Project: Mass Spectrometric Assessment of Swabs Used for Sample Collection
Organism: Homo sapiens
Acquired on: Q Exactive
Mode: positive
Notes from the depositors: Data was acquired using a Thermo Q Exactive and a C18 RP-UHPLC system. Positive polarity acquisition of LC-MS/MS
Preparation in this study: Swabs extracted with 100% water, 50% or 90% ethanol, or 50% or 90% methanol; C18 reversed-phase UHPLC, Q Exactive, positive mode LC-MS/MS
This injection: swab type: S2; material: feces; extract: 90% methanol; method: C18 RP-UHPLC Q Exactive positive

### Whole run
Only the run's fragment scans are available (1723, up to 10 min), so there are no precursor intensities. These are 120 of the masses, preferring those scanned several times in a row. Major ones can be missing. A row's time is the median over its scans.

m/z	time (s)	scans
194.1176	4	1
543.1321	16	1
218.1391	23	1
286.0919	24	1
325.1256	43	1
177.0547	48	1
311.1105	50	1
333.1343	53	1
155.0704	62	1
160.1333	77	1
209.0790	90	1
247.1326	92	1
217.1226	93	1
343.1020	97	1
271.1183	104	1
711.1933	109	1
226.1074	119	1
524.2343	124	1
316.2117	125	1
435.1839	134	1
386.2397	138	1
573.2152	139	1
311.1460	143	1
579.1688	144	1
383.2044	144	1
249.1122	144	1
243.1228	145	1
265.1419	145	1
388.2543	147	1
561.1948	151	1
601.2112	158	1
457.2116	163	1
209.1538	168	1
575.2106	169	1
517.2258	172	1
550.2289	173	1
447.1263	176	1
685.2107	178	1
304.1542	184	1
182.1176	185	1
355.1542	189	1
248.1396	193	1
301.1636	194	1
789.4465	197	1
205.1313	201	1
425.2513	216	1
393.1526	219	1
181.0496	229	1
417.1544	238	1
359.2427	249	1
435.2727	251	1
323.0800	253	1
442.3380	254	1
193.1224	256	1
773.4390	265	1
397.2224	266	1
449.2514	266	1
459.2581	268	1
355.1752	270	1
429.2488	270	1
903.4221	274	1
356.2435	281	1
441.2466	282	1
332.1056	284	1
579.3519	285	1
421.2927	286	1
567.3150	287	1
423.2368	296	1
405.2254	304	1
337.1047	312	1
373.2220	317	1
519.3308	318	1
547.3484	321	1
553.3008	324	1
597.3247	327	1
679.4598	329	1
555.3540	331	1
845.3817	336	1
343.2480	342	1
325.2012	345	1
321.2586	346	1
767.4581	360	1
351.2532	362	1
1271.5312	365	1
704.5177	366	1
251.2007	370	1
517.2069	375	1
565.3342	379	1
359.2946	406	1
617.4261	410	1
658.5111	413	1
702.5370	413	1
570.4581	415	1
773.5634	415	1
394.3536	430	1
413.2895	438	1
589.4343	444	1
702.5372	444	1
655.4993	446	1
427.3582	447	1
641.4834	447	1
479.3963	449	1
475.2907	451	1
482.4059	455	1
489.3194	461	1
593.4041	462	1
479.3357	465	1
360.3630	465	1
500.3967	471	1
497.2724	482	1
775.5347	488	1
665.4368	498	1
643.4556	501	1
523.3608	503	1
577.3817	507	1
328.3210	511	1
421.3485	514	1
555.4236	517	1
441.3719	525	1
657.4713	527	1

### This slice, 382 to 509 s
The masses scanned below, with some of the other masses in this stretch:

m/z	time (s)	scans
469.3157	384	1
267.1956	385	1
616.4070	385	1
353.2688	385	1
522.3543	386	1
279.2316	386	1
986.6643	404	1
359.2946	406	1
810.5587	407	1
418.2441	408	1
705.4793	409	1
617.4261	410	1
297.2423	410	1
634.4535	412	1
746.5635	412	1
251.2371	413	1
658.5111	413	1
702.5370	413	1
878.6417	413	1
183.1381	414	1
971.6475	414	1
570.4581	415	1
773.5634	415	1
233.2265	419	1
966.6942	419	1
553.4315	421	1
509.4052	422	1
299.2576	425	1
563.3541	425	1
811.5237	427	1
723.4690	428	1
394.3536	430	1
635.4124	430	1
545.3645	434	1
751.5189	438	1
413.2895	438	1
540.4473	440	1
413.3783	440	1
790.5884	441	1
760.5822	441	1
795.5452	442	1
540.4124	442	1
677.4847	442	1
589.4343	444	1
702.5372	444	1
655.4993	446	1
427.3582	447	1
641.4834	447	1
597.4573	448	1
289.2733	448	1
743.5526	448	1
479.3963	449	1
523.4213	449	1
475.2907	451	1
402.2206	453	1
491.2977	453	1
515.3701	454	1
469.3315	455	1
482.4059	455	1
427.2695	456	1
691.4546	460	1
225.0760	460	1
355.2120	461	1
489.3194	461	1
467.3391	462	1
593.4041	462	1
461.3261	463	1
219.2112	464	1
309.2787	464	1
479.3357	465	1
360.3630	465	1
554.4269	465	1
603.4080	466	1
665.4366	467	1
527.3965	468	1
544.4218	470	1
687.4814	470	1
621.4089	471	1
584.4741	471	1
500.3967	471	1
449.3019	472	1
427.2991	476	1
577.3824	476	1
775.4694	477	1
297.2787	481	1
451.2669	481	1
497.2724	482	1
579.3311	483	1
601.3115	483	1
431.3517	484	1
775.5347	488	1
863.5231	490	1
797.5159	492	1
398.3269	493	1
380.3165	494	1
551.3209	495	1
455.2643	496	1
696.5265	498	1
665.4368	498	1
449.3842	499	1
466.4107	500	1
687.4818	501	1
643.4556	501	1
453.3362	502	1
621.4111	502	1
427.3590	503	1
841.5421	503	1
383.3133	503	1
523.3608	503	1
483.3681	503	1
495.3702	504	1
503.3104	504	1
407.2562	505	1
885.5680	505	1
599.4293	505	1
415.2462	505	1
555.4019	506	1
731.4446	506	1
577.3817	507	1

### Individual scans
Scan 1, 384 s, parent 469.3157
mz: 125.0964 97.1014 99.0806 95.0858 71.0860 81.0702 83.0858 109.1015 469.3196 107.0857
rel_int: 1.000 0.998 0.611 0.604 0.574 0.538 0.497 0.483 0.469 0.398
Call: Ranked ion formulas (unconfirmed): C26H45O7+, score 0.85. Assuming C26H45O7+: fragments: 125.0964 C8H13O+, 97.1014 C7H13+.

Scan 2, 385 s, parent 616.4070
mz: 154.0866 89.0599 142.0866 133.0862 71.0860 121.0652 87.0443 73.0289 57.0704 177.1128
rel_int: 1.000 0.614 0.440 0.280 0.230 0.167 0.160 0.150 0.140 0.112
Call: Fragments with one fitting formula: 154.0866 C8H12NO2+, 142.0866 C7H12NO2+, 133.0862 C6H13O3+, 89.0599 C4H9O2+, 71.0860 C5H11+. Ranked ion formulas (unconfirmed): C32H58NO10+, score 0.27.

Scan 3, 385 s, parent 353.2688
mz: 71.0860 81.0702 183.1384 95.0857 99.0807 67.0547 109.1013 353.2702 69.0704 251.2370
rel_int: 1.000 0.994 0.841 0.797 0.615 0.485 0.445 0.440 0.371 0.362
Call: Fragment formulas: 183.1384 C11H19O2+, 95.0857 C7H11+, 81.0702 C6H9+, 71.0860 C5H11+. Composition C21H37O4+; not identified further.

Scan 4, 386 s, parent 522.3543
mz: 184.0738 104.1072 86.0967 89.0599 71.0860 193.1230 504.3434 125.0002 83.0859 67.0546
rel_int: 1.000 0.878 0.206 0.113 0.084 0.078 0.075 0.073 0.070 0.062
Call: Peaks explained: 184.0738 C5H15NO4P+, 104.1072 C5H14NO+, 86.0967 C5H12N+. lysophosphatidylcholine; LPC 18:1; C26H52NO7P; [M+H]+.

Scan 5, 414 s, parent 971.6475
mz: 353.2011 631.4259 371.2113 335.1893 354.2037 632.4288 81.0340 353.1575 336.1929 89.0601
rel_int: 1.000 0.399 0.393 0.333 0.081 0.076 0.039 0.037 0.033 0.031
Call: Composition C47H96NaO18+; not identified further. Another ion of the same compound would help confirm this. Some main peaks are unassigned, so the spectrum may be mixed.

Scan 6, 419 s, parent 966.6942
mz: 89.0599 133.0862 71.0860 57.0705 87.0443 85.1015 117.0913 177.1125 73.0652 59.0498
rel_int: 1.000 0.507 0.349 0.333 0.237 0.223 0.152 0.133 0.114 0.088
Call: Assigned product ions: 133.0862 C6H13O3+, 89.0599 C4H9O2+, 87.0443 C4H7O2+, 85.1015 C6H13+, 71.0860 C5H11+, 57.0705 C4H9+. [M+NH4]+ of C47H96O18; a weak lead is CCCCCCCCCCCCCOCCOCCOCCOCCOCCOCCOCCOCCOCCOCCOCCOCCOCCOCCOCCOCCOCCO or something close to it.
Candidates for C47H96O18 [M+NH4]+, with the chance of each:
  CCCCCCCCCCCCCOCCOCCOCCOCCOCCOCCOCCOCCOCCOCCOCCOCCOCCOCCOCCOCCOCCO 28%
  CC(C)CCCCCCCCCCOCCOCCOCCOCCOCCOCCOCCOCCOCCOCCOCCOCCOCCOCCOCCOCCOCCO 15%
  something else 57%

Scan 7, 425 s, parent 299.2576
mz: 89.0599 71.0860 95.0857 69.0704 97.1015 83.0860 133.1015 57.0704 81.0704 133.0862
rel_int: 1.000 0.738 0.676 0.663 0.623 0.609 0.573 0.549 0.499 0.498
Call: Assigned ions: 95.0857 C7H11+, 71.0860 C5H11+. Composition C18H35O3+; not identified further.

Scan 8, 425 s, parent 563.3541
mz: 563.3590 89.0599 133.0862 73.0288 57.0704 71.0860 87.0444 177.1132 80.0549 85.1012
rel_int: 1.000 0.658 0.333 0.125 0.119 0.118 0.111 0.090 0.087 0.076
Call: Fragments with one fitting formula: 133.0862 C6H13O3+, 89.0599 C4H9O2+, 73.0288 C3H5O2+, 71.0860 C5H11+, 57.0704 C4H9+. Ranked ion formulas (unconfirmed): C27H51N2O10+, score 0.25.

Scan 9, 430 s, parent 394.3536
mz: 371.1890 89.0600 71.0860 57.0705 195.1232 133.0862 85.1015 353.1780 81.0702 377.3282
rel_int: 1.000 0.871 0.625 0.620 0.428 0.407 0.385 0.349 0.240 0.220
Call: Precursor loses NH3 to 377.3282. Tentative composition C21H48NO5+. Another ion of the same compound would help confirm this.

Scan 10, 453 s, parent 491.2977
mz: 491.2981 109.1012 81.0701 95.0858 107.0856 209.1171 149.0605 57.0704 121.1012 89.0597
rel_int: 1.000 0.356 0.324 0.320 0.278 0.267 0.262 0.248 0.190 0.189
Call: Assigned ions: 109.1012 C8H13+, 95.0858 C7H11+, 81.0701 C6H9+. Tentative composition C26H44NaO7+.

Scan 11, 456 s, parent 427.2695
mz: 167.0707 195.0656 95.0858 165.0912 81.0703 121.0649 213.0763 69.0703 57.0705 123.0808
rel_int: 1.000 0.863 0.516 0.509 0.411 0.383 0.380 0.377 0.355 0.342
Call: Ranked ion formulas (unconfirmed): C23H39O7+, score 0.82. Assuming C23H39O7+: assigned product ions: 195.0656 C10H11O4+, 167.0707 C9H11O3+, 165.0912 C10H13O2+, 95.0858 C7H11+. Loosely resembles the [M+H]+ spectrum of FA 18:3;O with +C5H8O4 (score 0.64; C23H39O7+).

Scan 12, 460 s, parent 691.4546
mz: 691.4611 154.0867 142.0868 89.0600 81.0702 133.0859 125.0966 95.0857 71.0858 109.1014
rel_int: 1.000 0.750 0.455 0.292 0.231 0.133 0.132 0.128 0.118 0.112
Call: Fragments with one fitting formula: 154.0867 C8H12NO2+, 142.0868 C7H12NO2+, 133.0859 C6H13O3+, 89.0600 C4H9O2+, 81.0702 C6H9+. Ranked ion formulas (unconfirmed): C38H63N2O9+, score 0.09.

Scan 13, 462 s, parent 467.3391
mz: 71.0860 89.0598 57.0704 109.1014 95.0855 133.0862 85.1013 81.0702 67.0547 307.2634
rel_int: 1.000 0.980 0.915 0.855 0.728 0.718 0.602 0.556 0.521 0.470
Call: Fragments with one fitting formula: 109.1014 C8H13+, 95.0855 C7H11+, 89.0598 C4H9O2+, 71.0860 C5H11+, 57.0704 C4H9+. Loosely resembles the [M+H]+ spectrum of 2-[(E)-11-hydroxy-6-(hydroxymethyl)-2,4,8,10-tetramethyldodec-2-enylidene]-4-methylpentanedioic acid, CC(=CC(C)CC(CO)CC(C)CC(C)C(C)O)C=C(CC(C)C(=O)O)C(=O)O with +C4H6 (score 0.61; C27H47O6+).

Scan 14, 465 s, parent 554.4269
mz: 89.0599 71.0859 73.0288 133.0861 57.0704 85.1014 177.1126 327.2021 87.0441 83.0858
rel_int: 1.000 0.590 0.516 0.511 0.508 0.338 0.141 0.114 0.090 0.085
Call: Ion C28H60NO9+, likely [M+NH4]+ of C28H56O9; structure open. This scan alone may not settle the call.
Candidates for C28H56O9 [M+NH4]+, with the chance of each:
  CCCCCCCCCCCCCC(=O)OCCOCCOCCOCCOCCOCCOCCO 21%
  something else 79%

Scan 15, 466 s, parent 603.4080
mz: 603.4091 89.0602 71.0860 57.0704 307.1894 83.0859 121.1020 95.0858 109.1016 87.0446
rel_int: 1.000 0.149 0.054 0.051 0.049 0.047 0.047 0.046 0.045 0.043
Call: Ion C30H60NaO10+, likely [M+Na]+ of C30H60O10; structure open. Another ion of the same compound would help confirm this.

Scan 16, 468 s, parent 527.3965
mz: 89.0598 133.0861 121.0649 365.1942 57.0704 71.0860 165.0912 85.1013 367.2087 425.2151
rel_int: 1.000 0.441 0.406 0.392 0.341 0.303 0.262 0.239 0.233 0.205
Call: Fragments with one fitting formula: 133.0861 C6H13O3+, 121.0649 C8H9O+, 89.0598 C4H9O2+, 71.0860 C5H11+, 57.0704 C4H9+. Ranked ion formulas (unconfirmed): C30H55O7+, score 0.12.

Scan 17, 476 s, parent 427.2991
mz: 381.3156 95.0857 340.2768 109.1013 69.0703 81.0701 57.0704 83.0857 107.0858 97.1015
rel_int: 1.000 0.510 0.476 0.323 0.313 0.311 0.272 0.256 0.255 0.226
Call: Fragments with one fitting formula: 109.1013 C8H13+, 95.0857 C7H11+, 81.0701 C6H9+, 69.0703 C5H9+, 57.0704 C4H9+.

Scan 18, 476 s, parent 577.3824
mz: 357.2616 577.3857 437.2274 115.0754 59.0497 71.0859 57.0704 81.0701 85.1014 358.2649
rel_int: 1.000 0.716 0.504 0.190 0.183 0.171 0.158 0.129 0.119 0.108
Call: Tentative composition C28H59NaO8P+. Another ion of the same compound would help confirm this.

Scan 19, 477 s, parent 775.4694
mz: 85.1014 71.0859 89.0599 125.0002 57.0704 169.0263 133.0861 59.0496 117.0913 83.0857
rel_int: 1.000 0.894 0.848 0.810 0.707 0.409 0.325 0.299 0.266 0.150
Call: Fragments with one fitting formula: 133.0861 C6H13O3+, 89.0599 C4H9O2+, 85.1014 C6H13+, 71.0859 C5H11+, 57.0704 C4H9+.

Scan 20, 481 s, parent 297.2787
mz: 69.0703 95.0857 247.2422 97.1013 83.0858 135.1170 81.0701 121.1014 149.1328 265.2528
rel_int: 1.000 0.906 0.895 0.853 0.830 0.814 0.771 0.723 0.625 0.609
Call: Precursor loses CH4O to 265.2528. Fragments: 247.2422 C18H31+, 97.1013 C7H13+, 95.0857 C7H11+, 69.0703 C5H9+. Tentatively the lipid FA 18:1 methyl ester (C19H36O2, [M+H]+).

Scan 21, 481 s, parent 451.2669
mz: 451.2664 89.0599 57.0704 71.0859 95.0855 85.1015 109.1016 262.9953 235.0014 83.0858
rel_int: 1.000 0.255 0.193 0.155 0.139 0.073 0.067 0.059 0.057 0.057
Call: Fragments with one fitting formula: 95.0855 C7H11+, 89.0599 C4H9O2+, 85.1015 C6H13+, 71.0859 C5H11+, 57.0704 C4H9+. Ranked ion formulas (unconfirmed): C23H40NaO7+, score 0.20.

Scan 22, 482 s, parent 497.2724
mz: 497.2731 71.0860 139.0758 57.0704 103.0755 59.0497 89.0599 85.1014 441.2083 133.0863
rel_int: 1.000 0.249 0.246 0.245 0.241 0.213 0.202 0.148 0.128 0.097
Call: Tentative composition C24H42NaO9+. Another ion of the same compound would help confirm this.

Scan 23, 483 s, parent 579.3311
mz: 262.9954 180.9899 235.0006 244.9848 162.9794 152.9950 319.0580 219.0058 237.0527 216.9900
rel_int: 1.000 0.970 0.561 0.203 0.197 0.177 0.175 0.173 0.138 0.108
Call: Assigned product ions: 262.9954 C8H8O8P+, 244.9848 C8H6O7P+, 235.0006 C7H8O7P+, 180.9899 C4H6O6P+, 162.9794 C4H4O5P+, 152.9950 C3H6O5P+. Tentative composition C28H52O10P+.

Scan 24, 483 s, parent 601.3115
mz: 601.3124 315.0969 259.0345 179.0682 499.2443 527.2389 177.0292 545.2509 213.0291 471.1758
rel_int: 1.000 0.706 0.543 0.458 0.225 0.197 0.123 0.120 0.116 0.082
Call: Precursor loses C4H8 to 545.2509. Ion C28H51NaO10P+, likely [M+Na]+ of C28H51O10P; structure open.

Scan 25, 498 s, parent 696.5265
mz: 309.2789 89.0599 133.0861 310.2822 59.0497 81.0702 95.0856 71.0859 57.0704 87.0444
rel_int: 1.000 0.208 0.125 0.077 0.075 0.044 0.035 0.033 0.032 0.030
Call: Assigned ions: 309.2789 C20H37O2+, 133.0861 C6H13O3+, 89.0599 C4H9O2+, 81.0702 C6H9+, 59.0497 C3H7O+. [M+NH4]+ of C36H70O11; a weak lead is CCCCCCCCC=CCCCCCCCC(=O)OCCOCCOCCOCCOCCOCCOCCOCCOCCO or something close to it. Likely class: Fatty Acyls.

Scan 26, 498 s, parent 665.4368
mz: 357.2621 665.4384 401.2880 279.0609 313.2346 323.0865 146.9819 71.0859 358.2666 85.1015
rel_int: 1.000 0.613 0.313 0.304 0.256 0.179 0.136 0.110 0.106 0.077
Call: Fragments with one fitting formula: 85.1015 C6H13+, 71.0859 C5H11+.

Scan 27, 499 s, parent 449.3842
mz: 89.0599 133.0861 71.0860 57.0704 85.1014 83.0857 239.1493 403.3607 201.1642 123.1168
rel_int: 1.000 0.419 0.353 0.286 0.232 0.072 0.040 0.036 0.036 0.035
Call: [M+H]+ of C25H52O6; a weak lead is CCCCCCCCCCCCCCCOCCOCCOCCOCCOCCO or something close to it.

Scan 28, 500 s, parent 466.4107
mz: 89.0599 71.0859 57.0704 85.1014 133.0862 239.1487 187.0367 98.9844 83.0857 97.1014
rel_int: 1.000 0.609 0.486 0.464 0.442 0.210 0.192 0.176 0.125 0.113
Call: Appears at about the same time as scan 27, and the two masses fit one molecule, C25H52O6, as [M+H]+ there and [M+NH4]+ here. Fragments: 239.1487 C10H23O6+, 85.1014 C6H13+, 71.0859 C5H11+, 57.0704 C4H9+. [M+NH4]+ of C25H52O6; a weak lead is CCCCCCCCCCCCCCCOCCOCCOCCOCCOCCO or something close to it.
Candidates for C25H52O6 [M+NH4]+, with the chance of each:
  CCCCCCCCCCCCCCCOCCOCCOCCOCCOCCO 29%
  CC(C)CCCC(C)CCCC(C)CCOCCOCCOCCOCCOCCO 3%
  something else 68%

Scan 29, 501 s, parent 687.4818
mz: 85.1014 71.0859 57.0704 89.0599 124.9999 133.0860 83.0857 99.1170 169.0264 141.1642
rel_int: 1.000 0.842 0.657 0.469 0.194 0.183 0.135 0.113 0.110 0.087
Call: Fragments with one fitting formula: 133.0860 C6H13O3+, 89.0599 C4H9O2+, 85.1014 C6H13+, 71.0859 C5H11+, 57.0704 C4H9+. Ranked ion formulas (unconfirmed): C39H68NaO8+, score 0.12.

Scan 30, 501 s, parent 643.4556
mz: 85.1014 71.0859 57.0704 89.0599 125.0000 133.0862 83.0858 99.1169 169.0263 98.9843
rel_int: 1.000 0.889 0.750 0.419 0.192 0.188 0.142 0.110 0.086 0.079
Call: Peaks explained: 133.0862 C6H13O3+, 125.0000 C2H6O4P+, 89.0599 C4H9O2+, 85.1014 C6H13+, 71.0859 C5H11+, 57.0704 C4H9+. Tentative composition C32H68O10P+.
Candidates for C32H67O10P [M+H]+, with the chance of each:
  bis[2-[2-(2-decoxyethoxy)ethoxy]ethyl] hydrogen phosphate, CCCCCCCCCCOCCOCCOCCOP(=O)(O)OCCOCCOCCOCCCCCCCCCC 44%
  something else 56%

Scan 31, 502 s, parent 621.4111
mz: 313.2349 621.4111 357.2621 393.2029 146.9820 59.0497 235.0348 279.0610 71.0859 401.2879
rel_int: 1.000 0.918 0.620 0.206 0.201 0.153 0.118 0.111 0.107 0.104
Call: Fragment formulas: 393.2029 C16H35NaO7P+, 357.2621 C18H38NaO5+, 313.2349 C16H34NaO4+. Tentative composition C30H63NaO9P+.

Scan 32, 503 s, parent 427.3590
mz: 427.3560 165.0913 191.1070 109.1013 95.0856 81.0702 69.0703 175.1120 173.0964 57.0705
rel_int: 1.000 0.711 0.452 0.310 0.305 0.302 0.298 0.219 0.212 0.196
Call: Tentative composition C29H47O2+.
Candidates for C29H46O2 [M+H]+, with the chance of each:
  CC(C)=CCCC(C)=CCCC(C)CCCC1(C)CCc2c(C)c(O)c(C)c(C)c2O1 28%
  something else 72%

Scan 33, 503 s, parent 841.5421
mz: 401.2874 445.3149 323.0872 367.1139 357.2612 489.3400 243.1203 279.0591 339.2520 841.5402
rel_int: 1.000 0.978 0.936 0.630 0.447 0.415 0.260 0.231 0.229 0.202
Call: Unassigned.

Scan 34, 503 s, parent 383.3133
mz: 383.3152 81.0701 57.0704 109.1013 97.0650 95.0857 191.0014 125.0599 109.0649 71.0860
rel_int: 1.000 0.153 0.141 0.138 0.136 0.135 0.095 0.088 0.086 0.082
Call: Peaks explained: 81.0701 C6H9+, 57.0704 C4H9+. Ion C23H43O4+, likely [M+H]+ of C23H42O4; structure open.

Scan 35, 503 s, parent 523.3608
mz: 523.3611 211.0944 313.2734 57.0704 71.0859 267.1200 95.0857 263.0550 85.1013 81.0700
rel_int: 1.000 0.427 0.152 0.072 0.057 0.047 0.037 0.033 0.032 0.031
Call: Assigned ions: 313.2734 C19H37O3+, 267.1200 C12H20NaO5+, 211.0944 C9H16NaO4+, 95.0857 C7H11+, 71.0859 C5H11+, 57.0704 C4H9+. Tentative composition C28H52NaO7+.

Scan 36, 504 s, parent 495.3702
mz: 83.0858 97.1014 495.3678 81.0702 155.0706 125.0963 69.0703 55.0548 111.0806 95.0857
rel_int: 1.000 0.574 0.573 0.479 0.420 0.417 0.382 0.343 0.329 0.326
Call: Tentative composition C29H51O6+. This scan alone may not settle the call.

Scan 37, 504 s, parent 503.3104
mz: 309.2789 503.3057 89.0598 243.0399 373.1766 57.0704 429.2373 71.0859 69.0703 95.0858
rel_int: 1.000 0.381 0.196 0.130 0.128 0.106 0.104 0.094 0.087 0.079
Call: Fragments with one fitting formula: 95.0858 C7H11+, 89.0598 C4H9O2+, 71.0859 C5H11+, 69.0703 C5H9+, 57.0704 C4H9+. Ranked ion formulas (unconfirmed): C28H43N2O6+, score 0.11.

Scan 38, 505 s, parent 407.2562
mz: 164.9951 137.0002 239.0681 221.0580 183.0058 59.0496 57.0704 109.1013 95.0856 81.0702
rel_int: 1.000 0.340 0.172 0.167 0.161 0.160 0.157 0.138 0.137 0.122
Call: Ranked ion formulas (unconfirmed): C20H40O6P+, score 0.61. Top candidate: [M+H]+ of C20H39O6P. Assuming C20H40O6P+: fragment formulas: 239.0681 C8H16O6P+, 164.9951 C4H6O5P+, 137.0002 C3H6O4P+.

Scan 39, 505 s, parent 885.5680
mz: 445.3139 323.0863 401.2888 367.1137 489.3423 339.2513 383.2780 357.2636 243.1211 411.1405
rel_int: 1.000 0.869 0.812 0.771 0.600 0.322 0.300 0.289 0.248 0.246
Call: No annotation.

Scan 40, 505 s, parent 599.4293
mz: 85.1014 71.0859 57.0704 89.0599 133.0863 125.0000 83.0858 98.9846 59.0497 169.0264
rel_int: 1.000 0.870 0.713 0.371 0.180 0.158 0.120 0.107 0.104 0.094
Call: Assigned product ions: 85.1014 C6H13+, 71.0859 C5H11+. Tentative composition C30H64O9P+.

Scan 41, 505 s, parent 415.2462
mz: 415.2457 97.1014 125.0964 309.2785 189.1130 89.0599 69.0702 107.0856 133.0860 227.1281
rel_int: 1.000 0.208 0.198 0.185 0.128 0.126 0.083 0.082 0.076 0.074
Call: Fragments with one fitting formula: 125.0964 C8H13O+, 107.0856 C8H11+, 97.1014 C7H13+, 89.0599 C4H9O2+, 69.0702 C5H9+.

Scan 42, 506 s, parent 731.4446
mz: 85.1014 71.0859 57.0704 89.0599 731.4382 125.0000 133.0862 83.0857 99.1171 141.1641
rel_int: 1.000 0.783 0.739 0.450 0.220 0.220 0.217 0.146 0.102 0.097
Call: Fragments with one fitting formula: 133.0862 C6H13O3+, 89.0599 C4H9O2+, 85.1014 C6H13+, 71.0859 C5H11+, 57.0704 C4H9+.

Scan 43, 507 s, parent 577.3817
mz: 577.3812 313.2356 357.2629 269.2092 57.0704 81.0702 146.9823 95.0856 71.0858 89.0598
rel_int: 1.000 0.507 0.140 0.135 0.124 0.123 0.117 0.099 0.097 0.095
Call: Fragments with one fitting formula: 95.0856 C7H11+, 89.0598 C4H9O2+, 81.0702 C6H9+, 71.0858 C5H11+, 57.0704 C4H9+.

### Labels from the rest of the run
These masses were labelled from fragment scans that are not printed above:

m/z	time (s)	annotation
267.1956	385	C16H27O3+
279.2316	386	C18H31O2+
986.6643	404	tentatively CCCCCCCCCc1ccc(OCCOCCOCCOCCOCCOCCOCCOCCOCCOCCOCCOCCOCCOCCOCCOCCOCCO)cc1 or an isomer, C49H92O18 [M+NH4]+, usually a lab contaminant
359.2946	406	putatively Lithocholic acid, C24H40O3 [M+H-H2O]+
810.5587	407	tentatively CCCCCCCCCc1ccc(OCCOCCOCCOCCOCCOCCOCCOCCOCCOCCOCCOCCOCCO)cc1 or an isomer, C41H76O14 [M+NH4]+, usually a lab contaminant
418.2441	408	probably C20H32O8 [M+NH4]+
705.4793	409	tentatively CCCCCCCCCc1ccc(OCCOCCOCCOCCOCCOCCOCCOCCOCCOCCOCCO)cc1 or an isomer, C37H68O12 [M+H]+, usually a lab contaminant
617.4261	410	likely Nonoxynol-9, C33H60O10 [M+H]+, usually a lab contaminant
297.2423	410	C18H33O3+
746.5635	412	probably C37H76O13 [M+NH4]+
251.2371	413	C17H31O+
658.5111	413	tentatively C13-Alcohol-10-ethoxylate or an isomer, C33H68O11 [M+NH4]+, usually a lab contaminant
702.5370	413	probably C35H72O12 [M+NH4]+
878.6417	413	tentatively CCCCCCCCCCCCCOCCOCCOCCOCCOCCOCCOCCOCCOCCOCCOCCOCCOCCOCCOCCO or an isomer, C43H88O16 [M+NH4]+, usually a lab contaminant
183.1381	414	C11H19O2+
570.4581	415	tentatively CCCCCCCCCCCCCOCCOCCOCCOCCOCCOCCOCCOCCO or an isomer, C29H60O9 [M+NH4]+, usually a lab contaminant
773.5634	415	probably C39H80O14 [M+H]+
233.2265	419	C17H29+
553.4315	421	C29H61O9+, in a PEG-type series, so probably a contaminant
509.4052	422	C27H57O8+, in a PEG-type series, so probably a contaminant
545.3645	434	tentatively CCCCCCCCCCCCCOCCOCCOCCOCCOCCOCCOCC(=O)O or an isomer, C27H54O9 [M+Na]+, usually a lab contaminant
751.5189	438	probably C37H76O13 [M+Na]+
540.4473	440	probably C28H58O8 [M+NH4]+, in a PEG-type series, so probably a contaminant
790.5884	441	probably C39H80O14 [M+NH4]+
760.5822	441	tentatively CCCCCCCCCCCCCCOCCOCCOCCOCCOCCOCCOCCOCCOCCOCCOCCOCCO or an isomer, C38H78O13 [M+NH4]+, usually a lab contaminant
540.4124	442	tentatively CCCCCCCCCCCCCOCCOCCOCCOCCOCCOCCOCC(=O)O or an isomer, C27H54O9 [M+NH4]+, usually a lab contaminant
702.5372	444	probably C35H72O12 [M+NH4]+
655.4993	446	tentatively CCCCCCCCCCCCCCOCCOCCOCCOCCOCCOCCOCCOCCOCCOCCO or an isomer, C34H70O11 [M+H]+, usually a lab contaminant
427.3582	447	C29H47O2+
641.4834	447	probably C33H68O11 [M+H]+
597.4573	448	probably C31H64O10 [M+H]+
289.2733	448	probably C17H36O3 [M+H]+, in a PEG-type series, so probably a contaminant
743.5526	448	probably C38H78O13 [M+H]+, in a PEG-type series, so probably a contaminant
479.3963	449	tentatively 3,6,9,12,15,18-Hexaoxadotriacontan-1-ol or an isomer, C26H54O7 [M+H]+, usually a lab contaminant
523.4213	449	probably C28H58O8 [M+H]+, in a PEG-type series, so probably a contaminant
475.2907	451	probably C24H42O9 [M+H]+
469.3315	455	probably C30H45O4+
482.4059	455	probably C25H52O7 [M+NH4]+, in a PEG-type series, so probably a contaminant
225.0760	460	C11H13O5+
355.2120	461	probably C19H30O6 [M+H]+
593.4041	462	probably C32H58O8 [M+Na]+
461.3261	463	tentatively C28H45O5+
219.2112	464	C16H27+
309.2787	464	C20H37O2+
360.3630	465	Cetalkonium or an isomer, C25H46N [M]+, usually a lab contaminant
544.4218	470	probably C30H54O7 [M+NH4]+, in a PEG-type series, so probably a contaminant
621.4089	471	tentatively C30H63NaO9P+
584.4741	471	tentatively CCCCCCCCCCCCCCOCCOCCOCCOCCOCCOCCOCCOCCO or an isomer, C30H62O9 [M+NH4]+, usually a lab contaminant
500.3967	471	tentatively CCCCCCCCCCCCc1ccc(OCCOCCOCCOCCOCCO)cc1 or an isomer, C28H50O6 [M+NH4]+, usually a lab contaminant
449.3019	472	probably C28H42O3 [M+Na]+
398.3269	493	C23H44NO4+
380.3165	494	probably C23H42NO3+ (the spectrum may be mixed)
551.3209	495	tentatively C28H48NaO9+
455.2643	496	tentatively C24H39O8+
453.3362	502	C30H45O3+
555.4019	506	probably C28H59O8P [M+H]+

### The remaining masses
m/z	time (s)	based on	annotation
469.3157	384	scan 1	unassigned
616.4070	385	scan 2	unassigned
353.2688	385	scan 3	C21H37O4+
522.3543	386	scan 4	LPC 18:1, C26H52NO7P [M+H]+
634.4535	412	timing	probably [M+NH4]+ of the molecule that gives 617.4261 (likely Nonoxynol-9), usually a lab contaminant
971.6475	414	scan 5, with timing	probably [M+Na]+ of the molecule that gives 966.6942 (C47H96O18), usually a lab contaminant
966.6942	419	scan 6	tentatively CCCCCCCCCCCCCOCCOCCOCCOCCOCCOCCOCCOCCOCCOCCOCCOCCOCCOCCOCCOCCOCCO or an isomer, C47H96O18 [M+NH4]+, usually a lab contaminant
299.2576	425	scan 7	C18H35O3+
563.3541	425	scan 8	unassigned
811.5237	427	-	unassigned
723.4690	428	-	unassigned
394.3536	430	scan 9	tentatively C21H48NO5+, in a PEG-type series, so probably a contaminant
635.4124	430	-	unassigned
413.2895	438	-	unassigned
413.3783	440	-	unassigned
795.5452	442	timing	probably [M+Na]+ of the molecule that gives 790.5884 (C39H80O14)
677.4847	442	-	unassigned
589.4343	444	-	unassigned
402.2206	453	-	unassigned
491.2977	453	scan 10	tentatively C26H44NaO7+
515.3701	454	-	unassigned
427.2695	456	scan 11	unassigned
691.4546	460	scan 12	unassigned
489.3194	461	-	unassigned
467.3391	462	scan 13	unassigned
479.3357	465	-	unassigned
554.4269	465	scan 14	probably C28H56O9 [M+NH4]+
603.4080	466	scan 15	probably C30H60O10 [M+Na]+
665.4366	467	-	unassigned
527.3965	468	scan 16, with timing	probably [M+H]+ of the molecule that gives 544.4218 (C30H54O7), in a PEG-type series, so probably a contaminant
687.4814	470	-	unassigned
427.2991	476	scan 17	unassigned
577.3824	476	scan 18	tentatively C28H59NaO8P+
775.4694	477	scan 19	unassigned
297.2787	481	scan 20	tentatively FA 18:1 methyl ester, C19H36O2 [M+H]+
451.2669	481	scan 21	unassigned
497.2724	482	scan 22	tentatively C24H42NaO9+
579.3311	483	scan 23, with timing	probably [M+H]+ of the molecule that gives 601.3115 (C28H51O10P)
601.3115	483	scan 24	probably C28H51O10P [M+Na]+
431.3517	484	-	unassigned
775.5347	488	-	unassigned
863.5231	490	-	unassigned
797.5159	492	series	likely a PEG-type polymer or detergent, one of a series 44.026 Da apart in neutral mass
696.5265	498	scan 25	tentatively CCCCCCCCC=CCCCCCCCC(=O)OCCOCCOCCOCCOCCOCCOCCOCCOCCO or an isomer, C36H70O11 [M+NH4]+, usually a lab contaminant
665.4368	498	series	likely a PEG-type polymer or detergent, one of a series 44.026 Da apart in neutral mass
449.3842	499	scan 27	tentatively CCCCCCCCCCCCCCCOCCOCCOCCOCCOCCO or an isomer, C25H52O6 [M+H]+, usually a lab contaminant
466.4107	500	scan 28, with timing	probably [M+NH4]+ of the molecule that gives 449.3842 (tentatively CCCCCCCCCCCCCCCOCCOCCOCCOCCOCCO or an isomer), usually a lab contaminant
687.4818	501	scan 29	unassigned
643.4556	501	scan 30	tentatively C32H68O10P+
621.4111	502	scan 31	tentatively C30H63NaO9P+, in a PEG-type series, so probably a contaminant
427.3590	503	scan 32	tentatively C29H47O2+
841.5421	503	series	likely a PEG-type polymer or detergent, one of a series 44.026 Da apart in neutral mass
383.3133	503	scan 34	probably C23H42O4 [M+H]+
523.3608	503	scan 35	tentatively C28H52NaO7+
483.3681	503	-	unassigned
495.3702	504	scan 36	tentatively C29H51O6+
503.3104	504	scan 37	unassigned
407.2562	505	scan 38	unassigned
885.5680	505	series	likely a PEG-type polymer or detergent, one of a series 44.026 Da apart in neutral mass
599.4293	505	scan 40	tentatively C30H64O9P+
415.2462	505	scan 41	unassigned
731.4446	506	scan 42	unassigned
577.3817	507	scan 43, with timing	probably [M+Na]+ of the molecule that gives 555.4019 (C28H59O8P)

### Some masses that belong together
- At 410 s, 2 masses probably come from one molecule, likely Nonoxynol-9 (C33H60O10), usually a lab contaminant: 617.4261 [M+H]+ and 634.4535 [M+NH4]+.
- At 419 s, 2 masses probably come from one molecule, tentatively CCCCCCCCCCCCCOCCOCCOCCOCCOCCOCCOCCOCCOCCOCCOCCOCCOCCOCCOCCOCCOCCO or an isomer (C47H96O18), usually a lab contaminant: 966.6942 [M+NH4]+ and 971.6475 [M+Na]+.
- At 441 s, 2 masses probably come from one molecule, C39H80O14: 790.5884 [M+NH4]+ and 795.5452 [M+Na]+.
- At 470 s, 2 masses probably come from one molecule, C30H54O7, in a PEG-type series, so probably a contaminant: 544.4218 [M+NH4]+ and 527.3965 [M+H]+.
- At 483 s, 2 masses probably come from one molecule, C28H51O10P: 601.3115 [M+Na]+ and 579.3311 [M+H]+.
- At 499 s, 2 masses probably come from one molecule, tentatively CCCCCCCCCCCCCCCOCCOCCOCCOCCOCCO or an isomer (C25H52O6), usually a lab contaminant: 449.3842 [M+H]+ and 466.4107 [M+NH4]+.
- At 506 s, 2 masses probably come from one molecule, C28H59O8P: 555.4019 [M+H]+ and 577.3817 [M+Na]+.